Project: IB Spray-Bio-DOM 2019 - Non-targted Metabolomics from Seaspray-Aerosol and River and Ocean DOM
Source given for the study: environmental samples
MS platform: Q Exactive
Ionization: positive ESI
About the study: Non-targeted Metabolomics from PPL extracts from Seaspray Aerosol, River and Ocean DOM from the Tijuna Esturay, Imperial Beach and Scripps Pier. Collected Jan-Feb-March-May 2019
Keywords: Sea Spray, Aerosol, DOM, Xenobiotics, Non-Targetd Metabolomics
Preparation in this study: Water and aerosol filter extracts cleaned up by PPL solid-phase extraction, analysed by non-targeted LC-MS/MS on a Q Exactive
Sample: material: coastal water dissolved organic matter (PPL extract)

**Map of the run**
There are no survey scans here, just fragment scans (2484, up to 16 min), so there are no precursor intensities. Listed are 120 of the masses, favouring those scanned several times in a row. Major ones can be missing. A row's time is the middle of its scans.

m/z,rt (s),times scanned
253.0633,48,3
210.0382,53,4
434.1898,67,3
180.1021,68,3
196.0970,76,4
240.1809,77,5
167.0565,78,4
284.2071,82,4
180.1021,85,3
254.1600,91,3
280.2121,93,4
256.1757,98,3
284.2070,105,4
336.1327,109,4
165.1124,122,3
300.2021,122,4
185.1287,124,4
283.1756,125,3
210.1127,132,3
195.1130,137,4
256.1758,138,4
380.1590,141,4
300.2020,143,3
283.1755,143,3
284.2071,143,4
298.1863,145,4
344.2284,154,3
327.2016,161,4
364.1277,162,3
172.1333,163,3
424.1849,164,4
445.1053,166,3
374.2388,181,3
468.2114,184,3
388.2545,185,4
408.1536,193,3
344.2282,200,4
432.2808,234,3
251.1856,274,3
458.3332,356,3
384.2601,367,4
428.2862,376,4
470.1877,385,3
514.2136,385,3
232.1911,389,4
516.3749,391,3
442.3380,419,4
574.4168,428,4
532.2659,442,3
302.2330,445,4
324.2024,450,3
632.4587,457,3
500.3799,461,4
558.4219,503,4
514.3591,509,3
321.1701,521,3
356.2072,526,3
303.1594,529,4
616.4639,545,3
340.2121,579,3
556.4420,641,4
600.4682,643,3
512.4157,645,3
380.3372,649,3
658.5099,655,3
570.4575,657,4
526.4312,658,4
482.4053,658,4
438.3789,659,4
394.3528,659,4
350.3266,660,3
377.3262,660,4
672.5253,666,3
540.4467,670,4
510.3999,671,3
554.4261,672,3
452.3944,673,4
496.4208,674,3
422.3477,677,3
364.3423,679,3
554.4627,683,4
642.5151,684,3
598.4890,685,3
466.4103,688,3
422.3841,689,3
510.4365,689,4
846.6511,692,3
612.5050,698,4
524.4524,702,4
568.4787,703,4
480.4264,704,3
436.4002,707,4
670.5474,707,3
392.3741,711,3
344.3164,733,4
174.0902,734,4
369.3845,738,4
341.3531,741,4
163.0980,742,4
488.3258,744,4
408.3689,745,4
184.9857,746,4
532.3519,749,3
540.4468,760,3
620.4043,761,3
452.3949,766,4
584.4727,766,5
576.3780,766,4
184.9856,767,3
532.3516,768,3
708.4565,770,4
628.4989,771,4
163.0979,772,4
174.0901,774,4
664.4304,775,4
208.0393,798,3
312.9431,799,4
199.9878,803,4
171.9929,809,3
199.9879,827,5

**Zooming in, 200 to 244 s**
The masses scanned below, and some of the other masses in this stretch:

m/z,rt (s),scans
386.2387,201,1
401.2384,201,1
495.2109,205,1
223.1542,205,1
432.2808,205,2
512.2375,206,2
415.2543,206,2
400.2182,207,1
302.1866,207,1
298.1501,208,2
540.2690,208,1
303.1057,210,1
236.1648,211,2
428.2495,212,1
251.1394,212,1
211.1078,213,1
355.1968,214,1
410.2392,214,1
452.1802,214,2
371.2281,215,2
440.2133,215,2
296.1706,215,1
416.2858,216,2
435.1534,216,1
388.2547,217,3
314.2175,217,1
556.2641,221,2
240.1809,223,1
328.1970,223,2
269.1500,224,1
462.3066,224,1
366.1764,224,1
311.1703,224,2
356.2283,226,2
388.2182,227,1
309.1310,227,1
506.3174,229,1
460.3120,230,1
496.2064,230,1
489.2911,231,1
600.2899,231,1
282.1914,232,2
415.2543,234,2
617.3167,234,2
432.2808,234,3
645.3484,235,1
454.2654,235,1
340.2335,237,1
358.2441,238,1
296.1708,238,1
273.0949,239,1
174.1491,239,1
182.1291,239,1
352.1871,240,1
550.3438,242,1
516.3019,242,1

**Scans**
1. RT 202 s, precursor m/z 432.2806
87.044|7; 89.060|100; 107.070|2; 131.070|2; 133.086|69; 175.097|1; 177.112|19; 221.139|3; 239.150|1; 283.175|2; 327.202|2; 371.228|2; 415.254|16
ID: [M+NH4]+ of C18H38O10, probably Nonaethylene glycol, OCCOCCOCCOCCOCCOCCOCCOCCOCCO. Estimated probability 0.72. Class: Organooxygen compounds.
Assigned peaks:
  87.044: C4H7O2+
  89.060: C4H9O2+ (*CCOCCO)
  177.112: C8H17O4+ (*CCOCCOCCOCCO)
  415.254: C18H39O10+
Structure candidates for C18H38O10 [M+NH4]+, most likely first:
  Nonaethylene glycol, OCCOCCOCCOCCOCCOCCOCCOCCOCCO: 0.72
  something else: 0.28

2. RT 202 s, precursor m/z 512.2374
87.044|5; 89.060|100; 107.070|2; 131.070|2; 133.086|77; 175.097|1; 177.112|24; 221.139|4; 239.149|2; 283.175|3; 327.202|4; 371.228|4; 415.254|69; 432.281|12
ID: [M+NH4]+ of C18H38O13S, probably O=S(=O)(O)OCCOCCOCCOCCOCCOCCOCCOCCOCCO. Estimated probability 0.72. Class: Organic sulfuric acids and derivatives.
Assigned peaks:
  87.044: C4H7O2+
  89.060: C4H9O2+ (*CCOCCO)
  177.112: C8H17O4+ (*CCOCCOCCOCCO)
  221.139: C10H21O5+ (*CCOCCOCCOCCOCCO)
  415.254: C18H39O10+ (*OCCOCCOCCOCCOCCOCCOCCOCCOCCO)
Structure candidates for C18H38O13S [M+NH4]+, most likely first:
  O=S(=O)(O)OCCOCCOCCOCCOCCOCCOCCOCCOCCO: 0.72
  something else: 0.28

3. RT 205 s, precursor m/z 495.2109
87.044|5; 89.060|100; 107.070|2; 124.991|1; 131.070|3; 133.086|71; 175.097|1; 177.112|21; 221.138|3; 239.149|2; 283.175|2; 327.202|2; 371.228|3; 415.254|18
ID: Appears at about the same time as scan 2, and together they fit one molecule, C18H38O13S, as [M+NH4]+ there and [M+H]+ here. [M+H]+ of C18H38O13S; best candidate, uncertain: O=S(=O)(O)OCCOCCOCCOCCOCCOCCOCCOCCOCCO. Estimated probability 0.52. Class: Organic sulfuric acids and derivatives.
Assigned peaks:
  87.044: C4H7O2+
  89.060: C4H9O2+
  177.112: C8H17O4+
  415.254: C18H39O10+
Structure candidates for C18H38O13S [M+H]+, most likely first:
  O=S(=O)(O)OCCOCCOCCOCCOCCOCCOCCOCCOCCO: 0.52
  something else: 0.48

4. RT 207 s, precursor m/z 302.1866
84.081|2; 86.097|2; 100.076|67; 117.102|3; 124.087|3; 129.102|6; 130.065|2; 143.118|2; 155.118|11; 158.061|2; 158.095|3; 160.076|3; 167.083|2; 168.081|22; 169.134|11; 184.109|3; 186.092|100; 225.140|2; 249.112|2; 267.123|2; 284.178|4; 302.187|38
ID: C17H24N3O2+; most likely C17H23N3O2 as [M+H]+. No structure assigned. Estimated probability 0.83.
Assigned peaks:
  100.076: C5H10NO+
  129.102: C6H13N2O+
  155.118: C8H15N2O+
  168.081: C12H10N+
  169.134: C9H17N2O+
  186.092: C12H12NO+
  302.187: C17H24N3O2+ precursor

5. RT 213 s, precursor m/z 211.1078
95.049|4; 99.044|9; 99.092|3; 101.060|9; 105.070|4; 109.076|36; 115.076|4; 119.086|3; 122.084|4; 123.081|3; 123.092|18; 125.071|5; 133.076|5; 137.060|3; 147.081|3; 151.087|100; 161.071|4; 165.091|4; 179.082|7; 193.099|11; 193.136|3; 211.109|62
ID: Composition C10H15N2O3+; not identified further. Estimated probability 0.97.
Assigned peaks:
  95.049: C6H7O+
  99.044: C5H7O2+
  101.060: C5H9O2+
  109.076: C6H9N2+
  123.092: C7H11N2+
  125.071: C6H9N2O+
  151.087: C8H11N2O+
  161.071: C9H9N2O+
  179.082: C9H11N2O2+
  211.109: C10H15N2O3+ precursor

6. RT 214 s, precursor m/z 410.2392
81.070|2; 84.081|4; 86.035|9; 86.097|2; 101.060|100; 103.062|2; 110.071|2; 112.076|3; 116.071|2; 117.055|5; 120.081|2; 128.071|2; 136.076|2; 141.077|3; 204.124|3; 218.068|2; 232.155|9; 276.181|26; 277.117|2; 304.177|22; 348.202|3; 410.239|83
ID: Composition C18H36NO9+; not identified further. This ion alone may not settle the call. Estimated probability 0.91.
Assigned peaks:
  101.060: C5H9O2+
  117.055: C5H9O3+
  232.155: C11H22NO4+
  276.181: C13H26NO5+
  304.177: C14H26NO6+
  410.239: C18H36NO9+ precursor

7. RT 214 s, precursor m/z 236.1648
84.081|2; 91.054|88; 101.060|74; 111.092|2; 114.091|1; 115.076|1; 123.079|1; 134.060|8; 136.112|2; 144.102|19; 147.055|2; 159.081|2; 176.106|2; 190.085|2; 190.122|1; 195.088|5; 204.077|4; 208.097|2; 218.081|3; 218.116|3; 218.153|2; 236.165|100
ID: Composition C14H22NO2+; not identified further. Estimated probability 0.99.
Assigned peaks:
  91.054: C7H7+
  101.060: C5H9O2+
  134.060: C8H8NO+
  144.102: C7H14NO2+
  236.165: C14H22NO2+ precursor
Structure candidates, most likely first:
  benzyl-(4-methoxy-4-oxobutyl)-dimethylazanium, COC(=O)CCC[N+](C)(C)Cc1ccccc1 as [M]+: 0.24
  5-(1-phenylpropan-2-ylamino)pentanoic acid, CC(Cc1ccccc1)NCCCCC(=O)O as [M+H]+: 0.05
  something else: 0.71

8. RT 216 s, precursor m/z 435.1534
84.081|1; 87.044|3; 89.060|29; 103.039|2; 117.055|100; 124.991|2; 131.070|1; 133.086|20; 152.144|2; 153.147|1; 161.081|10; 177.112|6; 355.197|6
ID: Tentative composition C15H31O12S+. This ion alone may not settle the call. Estimated probability 0.87.
Assigned peaks:
  89.060: C4H9O2+
  117.055: C5H9O3+
  161.081: C7H13O4+
  177.112: C8H17O4+
  355.197: C15H31O9+

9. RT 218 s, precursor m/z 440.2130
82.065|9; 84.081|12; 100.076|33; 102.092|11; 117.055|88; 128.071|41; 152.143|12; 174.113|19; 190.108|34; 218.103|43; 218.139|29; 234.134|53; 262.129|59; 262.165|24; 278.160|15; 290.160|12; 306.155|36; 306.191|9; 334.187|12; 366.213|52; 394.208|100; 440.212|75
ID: Composition C18H34NO11+; not identified further. Estimated probability 0.98. Class: Carboxylic acids and derivatives.
Assigned peaks:
  82.065: C5H8N+
  84.081: C5H10N+
  100.076: C5H10NO+
  102.092: C5H12NO+
  117.055: C5H9O3+
  128.071: C6H10NO2+
  152.143: C10H18N+
  174.113: C8H16NO3+
  190.108: C8H16NO4+
  218.103: C9H16NO5+
  218.139: C10H20NO4+
  234.134: C10H20NO5+
  262.129: C11H20NO6+
  262.165: C12H24NO5+
  278.160: C12H24NO6+
  290.160: C13H24NO6+
  306.155: C13H24NO7+
  306.191: C14H28NO6+
  334.187: C15H28NO7+
  366.213: C16H32NO8+
  394.208: C17H32NO9+
  440.212: C18H34NO11+ precursor

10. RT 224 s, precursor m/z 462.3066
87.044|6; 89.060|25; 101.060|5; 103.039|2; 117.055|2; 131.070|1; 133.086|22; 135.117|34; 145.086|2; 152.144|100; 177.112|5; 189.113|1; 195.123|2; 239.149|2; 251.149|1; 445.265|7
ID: Tentative composition C23H44NO8+. This spectrum alone may not be enough to confirm it. Estimated probability 0.62.
Assigned peaks:
  87.044: C4H7O2+
  89.060: C4H9O2+
  101.060: C5H9O2+
  135.117: C10H15+
  152.144: C10H18N+
  177.112: C8H17O4+

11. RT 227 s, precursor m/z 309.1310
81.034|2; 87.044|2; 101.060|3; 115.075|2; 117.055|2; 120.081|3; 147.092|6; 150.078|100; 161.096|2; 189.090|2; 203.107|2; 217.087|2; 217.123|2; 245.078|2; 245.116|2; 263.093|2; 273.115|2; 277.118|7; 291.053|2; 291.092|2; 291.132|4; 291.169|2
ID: C12H17N6O4+; most likely C12H16N6O4 as [M+H]+. No structure assigned. Estimated probability 0.92.
Assigned peaks:
  147.092: C9H11N2+
  150.078: C6H8N5+
Structure candidates for C12H16N6O4 [M+H]+, most likely first:
  CNC(=O)C1OC(n2cnc3c(NC)ncnc32)C(O)C1O: 0.26
  something else: 0.74

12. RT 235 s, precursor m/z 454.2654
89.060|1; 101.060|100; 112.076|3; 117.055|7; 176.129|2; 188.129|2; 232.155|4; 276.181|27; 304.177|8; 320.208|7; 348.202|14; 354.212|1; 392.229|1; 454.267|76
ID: Tentative composition C20H40NO10+. This ion alone may not settle the call. Estimated probability 0.77.
Assigned peaks:
  101.060: C5H9O2+
  117.055: C5H9O3+
  232.155: C11H22NO4+
  276.181: C13H26NO5+
  304.177: C14H26NO6+
  320.208: C15H30NO6+
  348.202: C16H30NO7+
  454.267: C20H40NO10+ precursor

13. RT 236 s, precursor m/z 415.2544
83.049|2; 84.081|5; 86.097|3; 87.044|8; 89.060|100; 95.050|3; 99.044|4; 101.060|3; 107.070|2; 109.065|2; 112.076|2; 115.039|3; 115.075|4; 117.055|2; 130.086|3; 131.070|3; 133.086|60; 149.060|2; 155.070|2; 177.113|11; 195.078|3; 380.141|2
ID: [M+H]+ of C18H38O10; best candidate, uncertain: Nonaethylene glycol, OCCOCCOCCOCCOCCOCCOCCOCCOCCO. Estimated probability 0.64. Class: Organooxygen compounds.
Assigned peaks:
  87.044: C4H7O2+
  89.060: C4H9O2+
  99.044: C5H7O2+
  177.113: C8H17O4+
Structure candidates for C18H38O10 [M+H]+, most likely first:
  Nonaethylene glycol, OCCOCCOCCOCCOCCOCCOCCOCCOCCO: 0.64
  something else: 0.36

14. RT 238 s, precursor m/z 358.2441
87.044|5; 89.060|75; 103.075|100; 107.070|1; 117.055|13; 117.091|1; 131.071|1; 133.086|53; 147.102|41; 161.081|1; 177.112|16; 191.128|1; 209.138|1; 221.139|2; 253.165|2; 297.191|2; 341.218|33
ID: [M+NH4]+ of C15H32O8, probably COCCOCCOCCOCCOCCOCCOCCO. Estimated probability 0.76. Class: Organooxygen compounds.
Assigned peaks:
  87.044: C4H7O2+
  89.060: C4H9O2+
  103.075: C5H11O2+ (*CCOCCOC)
  117.055: C5H9O3+
  147.102: C7H15O3+ (*CCOCCOCCOC)
  177.112: C8H17O4+
  341.218: C15H33O8+
Structure candidates for C15H32O8 [M+NH4]+, most likely first:
  COCCOCCOCCOCCOCCOCCOCCO: 0.76
  something else: 0.24

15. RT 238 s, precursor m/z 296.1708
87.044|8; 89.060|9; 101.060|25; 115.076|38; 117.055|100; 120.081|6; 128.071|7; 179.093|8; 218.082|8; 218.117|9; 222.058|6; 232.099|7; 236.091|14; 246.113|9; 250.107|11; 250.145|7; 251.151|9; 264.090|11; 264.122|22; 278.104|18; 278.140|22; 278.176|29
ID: C12H26NO7+; most likely C12H22O7 as [M+NH4]+. No structure assigned. Estimated probability 0.86.
Assigned peaks:
  87.044: C4H7O2+
  89.060: C4H9O2+
  101.060: C5H9O2+
  115.076: C6H11O2+
  117.055: C5H9O3+

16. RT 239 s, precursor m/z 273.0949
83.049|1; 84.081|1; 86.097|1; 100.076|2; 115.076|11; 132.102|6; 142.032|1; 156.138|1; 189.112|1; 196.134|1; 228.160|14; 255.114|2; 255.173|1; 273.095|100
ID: Tentative composition C10H18NaO7+. This ion alone may not settle the call.

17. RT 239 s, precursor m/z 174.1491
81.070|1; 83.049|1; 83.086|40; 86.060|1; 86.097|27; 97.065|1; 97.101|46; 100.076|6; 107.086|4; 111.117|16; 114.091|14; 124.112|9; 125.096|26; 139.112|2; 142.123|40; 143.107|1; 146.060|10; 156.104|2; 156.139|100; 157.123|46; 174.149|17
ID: C9H20NO2+; most likely C9H19NO2 as [M+H]+. No structure assigned. Estimated probability 0.85.
Assigned peaks:
  83.086: C6H11+
  86.097: C5H12N+
  97.101: C7H13+
  100.076: C5H10NO+
  107.086: C8H11+
  111.117: C8H15+
  114.091: C6H12NO+
  124.112: C8H14N+
  125.096: C8H13O+
  142.123: C8H16NO+
  156.139: C9H18NO+
  157.123: C9H17O2+
  174.149: C9H20NO2+ precursor

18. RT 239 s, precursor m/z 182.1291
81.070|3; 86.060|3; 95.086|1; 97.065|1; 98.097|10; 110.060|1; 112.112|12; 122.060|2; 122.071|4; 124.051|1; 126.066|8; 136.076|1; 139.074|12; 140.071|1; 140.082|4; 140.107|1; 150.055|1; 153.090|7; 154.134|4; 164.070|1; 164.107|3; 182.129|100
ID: C9H16N3O+; most likely C9H15N3O as [M+H]+. No structure assigned. Estimated probability 0.77.
Assigned peaks:
  81.070: C6H9+
  86.060: C4H8NO+
  95.086: C7H11+
  97.065: C6H9O+
  98.097: C6H12N+
  110.060: C6H8NO+
  112.112: C7H14N+
  122.060: C7H8NO+
  122.071: C6H8N3+
  124.051: C5H6N3O+
  126.066: C5H8N3O+
  136.076: C8H10NO+
  139.074: C6H9N3O+•
  140.082: C6H10N3O+
  140.107: C8H14NO+
  153.090: C7H11N3O+•
  154.134: C8H16N3+
  182.129: C9H16N3O+ precursor

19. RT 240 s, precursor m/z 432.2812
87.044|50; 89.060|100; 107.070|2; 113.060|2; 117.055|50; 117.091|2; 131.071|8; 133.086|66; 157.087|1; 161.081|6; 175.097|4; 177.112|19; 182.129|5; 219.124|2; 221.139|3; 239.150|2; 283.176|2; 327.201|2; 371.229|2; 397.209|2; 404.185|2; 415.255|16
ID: Elutes with scan 13, and the two masses fit one molecule, C18H38O10, as [M+H]+ there and [M+NH4]+ here. [M+NH4]+ of C18H38O10; best candidate, uncertain: Nonaethylene glycol, OCCOCCOCCOCCOCCOCCOCCOCCOCCO. Estimated probability 0.70. Class: Organooxygen compounds.
Assigned peaks:
  87.044: C4H7O2+
  89.060: C4H9O2+
  117.055: C5H9O3+
  131.071: C6H11O3+
  161.081: C7H13O4+
  177.112: C8H17O4+
  415.255: C18H39O10+
Structure candidates for C18H38O10 [M+NH4]+, most likely first:
  Nonaethylene glycol, OCCOCCOCCOCCOCCOCCOCCOCCOCCO: 0.70
  something else: 0.30

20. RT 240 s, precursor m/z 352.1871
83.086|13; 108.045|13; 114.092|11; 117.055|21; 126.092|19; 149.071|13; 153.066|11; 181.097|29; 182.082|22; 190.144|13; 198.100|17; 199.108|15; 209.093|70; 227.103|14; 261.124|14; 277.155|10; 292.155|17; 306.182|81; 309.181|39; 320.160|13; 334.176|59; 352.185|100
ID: Composition C17H26N3O5+; not identified further. Estimated probability 0.99.
Assigned peaks:
  83.086: C6H11+
  108.045: C6H6NO+
  114.092: C6H12NO+
  117.055: C5H9O3+
  126.092: C7H12NO+
  149.071: C8H9N2O+
  153.066: C7H9N2O2+
  181.097: C9H13N2O2+
  182.082: C9H12NO3+
  190.144: C9H20NO3+
  198.100: C9H14N2O3+•
  199.108: C9H15N2O3+
  209.093: C10H13N2O3+
  227.103: C10H15N2O4+
  261.124: C14H17N2O3+
  277.155: C15H21N2O3+
  292.155: C16H22NO4+
  306.182: C16H24N3O3+
  309.181: C16H25N2O4+
  320.160: C16H22N3O4+
  334.176: C17H24N3O4+
  352.185: C17H26N3O5+ precursor

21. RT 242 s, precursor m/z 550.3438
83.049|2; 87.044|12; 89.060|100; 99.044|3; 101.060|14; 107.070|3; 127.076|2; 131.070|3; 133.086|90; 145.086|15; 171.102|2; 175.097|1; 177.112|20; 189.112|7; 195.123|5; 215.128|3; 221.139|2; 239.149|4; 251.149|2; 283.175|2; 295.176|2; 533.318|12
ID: [M+NH4]+ of C23H48O13; a weak lead is OCCOCCOCCOCC(COCCOCCO)(COCCOCCO)COCCOCCO or something close to it. Estimated probability 0.52.
Assigned peaks:
  87.044: C4H7O2+
  89.060: C4H9O2+
  101.060: C5H9O2+
  145.086: C7H13O3+
  177.112: C8H17O4+
  189.112: C9H17O4+
  195.123: C8H19O5+
  239.149: C10H23O6+
  533.318: C23H49O13+

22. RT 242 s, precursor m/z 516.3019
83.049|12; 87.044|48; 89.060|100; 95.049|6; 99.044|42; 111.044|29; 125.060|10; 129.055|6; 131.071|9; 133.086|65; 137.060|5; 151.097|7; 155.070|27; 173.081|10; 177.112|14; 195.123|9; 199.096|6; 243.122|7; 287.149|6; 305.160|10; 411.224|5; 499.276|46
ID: Tentative composition C22H46NO12+. Estimated probability 0.69.
Assigned peaks:
  83.049: C5H7O+
  87.044: C4H7O2+
  89.060: C4H9O2+
  95.049: C6H7O+
  99.044: C5H7O2+
  111.044: C6H7O2+
  125.060: C7H9O2+
  129.055: C6H9O3+
  131.071: C6H11O3+
  137.060: C8H9O2+
  151.097: C6H15O4+
  155.070: C8H11O3+
  173.081: C8H13O4+
  177.112: C8H17O4+
  195.123: C8H19O5+
  199.096: C10H15O4+
  243.122: C12H19O5+
  411.224: C18H35O10+
  499.276: C22H43O12+
Structure candidates for C22H42O12 [M+NH4]+, most likely first:
  OCCOCCOCCOCCOC1COC2C(OCCOCCOCCOCCO)COC12: 0.28
  O=C(CCCCC(=O)OCCOCCOCCOCCO)OCCOCCOCCOCCO: 0.06
  OCCOCCOCCOCCOCCOC1COC2C(OCCOCCOCCO)COC12 (in silico): 0.03
  something else: 0.63

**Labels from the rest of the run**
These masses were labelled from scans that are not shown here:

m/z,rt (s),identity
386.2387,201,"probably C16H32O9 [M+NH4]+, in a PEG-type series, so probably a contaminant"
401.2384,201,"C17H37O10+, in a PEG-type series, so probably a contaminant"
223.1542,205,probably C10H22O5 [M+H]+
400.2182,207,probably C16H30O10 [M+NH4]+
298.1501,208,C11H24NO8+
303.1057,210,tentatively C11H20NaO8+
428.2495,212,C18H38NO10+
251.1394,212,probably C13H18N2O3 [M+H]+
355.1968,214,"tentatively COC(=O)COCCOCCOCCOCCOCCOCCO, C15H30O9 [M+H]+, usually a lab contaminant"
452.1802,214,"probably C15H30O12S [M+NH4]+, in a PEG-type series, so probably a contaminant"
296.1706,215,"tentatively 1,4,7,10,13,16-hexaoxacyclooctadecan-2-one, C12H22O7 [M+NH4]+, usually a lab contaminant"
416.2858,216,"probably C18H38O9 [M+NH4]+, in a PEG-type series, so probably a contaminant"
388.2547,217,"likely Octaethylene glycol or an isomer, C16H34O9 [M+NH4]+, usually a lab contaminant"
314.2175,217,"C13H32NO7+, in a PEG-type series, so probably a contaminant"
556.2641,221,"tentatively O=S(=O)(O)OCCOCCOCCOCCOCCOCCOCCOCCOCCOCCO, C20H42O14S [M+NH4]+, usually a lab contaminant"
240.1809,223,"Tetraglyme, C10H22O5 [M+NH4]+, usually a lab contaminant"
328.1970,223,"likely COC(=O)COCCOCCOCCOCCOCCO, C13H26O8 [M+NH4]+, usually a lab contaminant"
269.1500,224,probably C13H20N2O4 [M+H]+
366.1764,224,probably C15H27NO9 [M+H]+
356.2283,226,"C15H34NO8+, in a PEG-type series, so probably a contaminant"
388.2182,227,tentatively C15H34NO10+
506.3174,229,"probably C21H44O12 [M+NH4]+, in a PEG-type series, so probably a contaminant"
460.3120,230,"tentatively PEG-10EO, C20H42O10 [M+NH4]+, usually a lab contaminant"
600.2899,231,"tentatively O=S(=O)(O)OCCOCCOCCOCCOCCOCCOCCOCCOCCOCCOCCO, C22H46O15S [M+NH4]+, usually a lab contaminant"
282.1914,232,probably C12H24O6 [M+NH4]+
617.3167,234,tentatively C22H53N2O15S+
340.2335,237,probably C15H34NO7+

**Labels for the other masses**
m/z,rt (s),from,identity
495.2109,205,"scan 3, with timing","probably [M+H]+ of the molecule that gives 512.2375 (likely O=S(=O)(O)OCCOCCOCCOCCOCCOCCOCCOCCOCCO), usually a lab contaminant"
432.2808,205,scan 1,"likely Nonaethylene glycol, C18H38O10 [M+NH4]+, usually a lab contaminant"
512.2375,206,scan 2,"likely O=S(=O)(O)OCCOCCOCCOCCOCCOCCOCCOCCOCCO, C18H38O13S [M+NH4]+, usually a lab contaminant"
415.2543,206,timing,"probably [M+H]+ of the molecule that gives 432.2808 (likely Nonaethylene glycol), usually a lab contaminant"
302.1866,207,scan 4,probably C17H23N3O2 [M+H]+
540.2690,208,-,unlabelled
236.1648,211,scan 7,C14H22NO2+
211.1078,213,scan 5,C10H15N2O3+
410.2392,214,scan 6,probably C18H36NO9+
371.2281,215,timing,"probably [M+H]+ of the molecule that gives 388.2547 (likely Octaethylene glycol or an isomer), usually a lab contaminant"
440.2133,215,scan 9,C18H34NO11+
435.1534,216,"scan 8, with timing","probably [M+H]+ of the molecule that gives 452.1802 (C15H30O12S), in a PEG-type series, so probably a contaminant"
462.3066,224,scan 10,tentatively C23H44NO8+
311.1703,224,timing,"probably [M+H]+ of the molecule that gives 328.1970 (likely COC(=O)COCCOCCOCCOCCOCCO), usually a lab contaminant"
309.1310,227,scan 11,probably C12H16N6O4 [M+H]+
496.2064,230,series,"likely an ethoxylated polymer, in a series with steps of C2H4O"
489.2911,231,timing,"probably [M+H]+ of the molecule that gives 506.3174 (C21H44O12), in a PEG-type series, so probably a contaminant"
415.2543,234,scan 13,"tentatively Nonaethylene glycol, C18H38O10 [M+H]+, usually a lab contaminant"
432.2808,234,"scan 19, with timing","probably [M+NH4]+ of the molecule that gives 415.2543 (tentatively Nonaethylene glycol), usually a lab contaminant"
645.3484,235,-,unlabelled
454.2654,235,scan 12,tentatively C20H40NO10+
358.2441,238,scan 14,"likely COCCOCCOCCOCCOCCOCCOCCO, C15H32O8 [M+NH4]+, usually a lab contaminant"
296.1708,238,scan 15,"probably C12H22O7 [M+NH4]+, in a PEG-type series, so probably a contaminant"
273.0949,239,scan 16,tentatively C10H18NaO7+
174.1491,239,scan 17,probably C9H19NO2 [M+H]+
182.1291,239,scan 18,probably C9H15N3O [M+H]+
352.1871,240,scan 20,C17H26N3O5+
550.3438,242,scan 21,"tentatively OCCOCCOCCOCC(COCCOCCO)(COCCOCCO)COCCOCCO or an isomer, C23H48O13 [M+NH4]+, usually a lab contaminant"
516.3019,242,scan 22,tentatively C22H46NO12+

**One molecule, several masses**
- At 205 s, 2 masses probably come from one molecule, likely Nonaethylene glycol (C18H38O10), usually a lab contaminant: 432.2808 [M+NH4]+ and 415.2543 [M+H]+.
- At 206 s, 2 masses probably come from one molecule, likely O=S(=O)(O)OCCOCCOCCOCCOCCOCCOCCOCCOCCO (C18H38O13S), usually a lab contaminant: 512.2375 [M+NH4]+ and 495.2109 [M+H]+.
- At 214 s, 2 masses probably come from one molecule, C15H30O12S, in a PEG-type series, so probably a contaminant: 452.1802 [M+NH4]+ and 435.1534 [M+H]+.
- At 217 s, 2 masses probably come from one molecule, likely Octaethylene glycol or an isomer (C16H34O9), usually a lab contaminant: 388.2547 [M+NH4]+ and 371.2281 [M+H]+.
- At 223 s, 2 masses probably come from one molecule, likely COC(=O)COCCOCCOCCOCCOCCO (C13H26O8), usually a lab contaminant: 328.1970 [M+NH4]+ and 311.1703 [M+H]+.
- At 229 s, 2 masses probably come from one molecule, C21H44O12, in a PEG-type series, so probably a contaminant: 506.3174 [M+NH4]+ and 489.2911 [M+H]+.
- At 234 s, 2 masses probably come from one molecule, tentatively Nonaethylene glycol (C18H38O10), usually a lab contaminant: 415.2543 [M+H]+ and 432.2808 [M+NH4]+.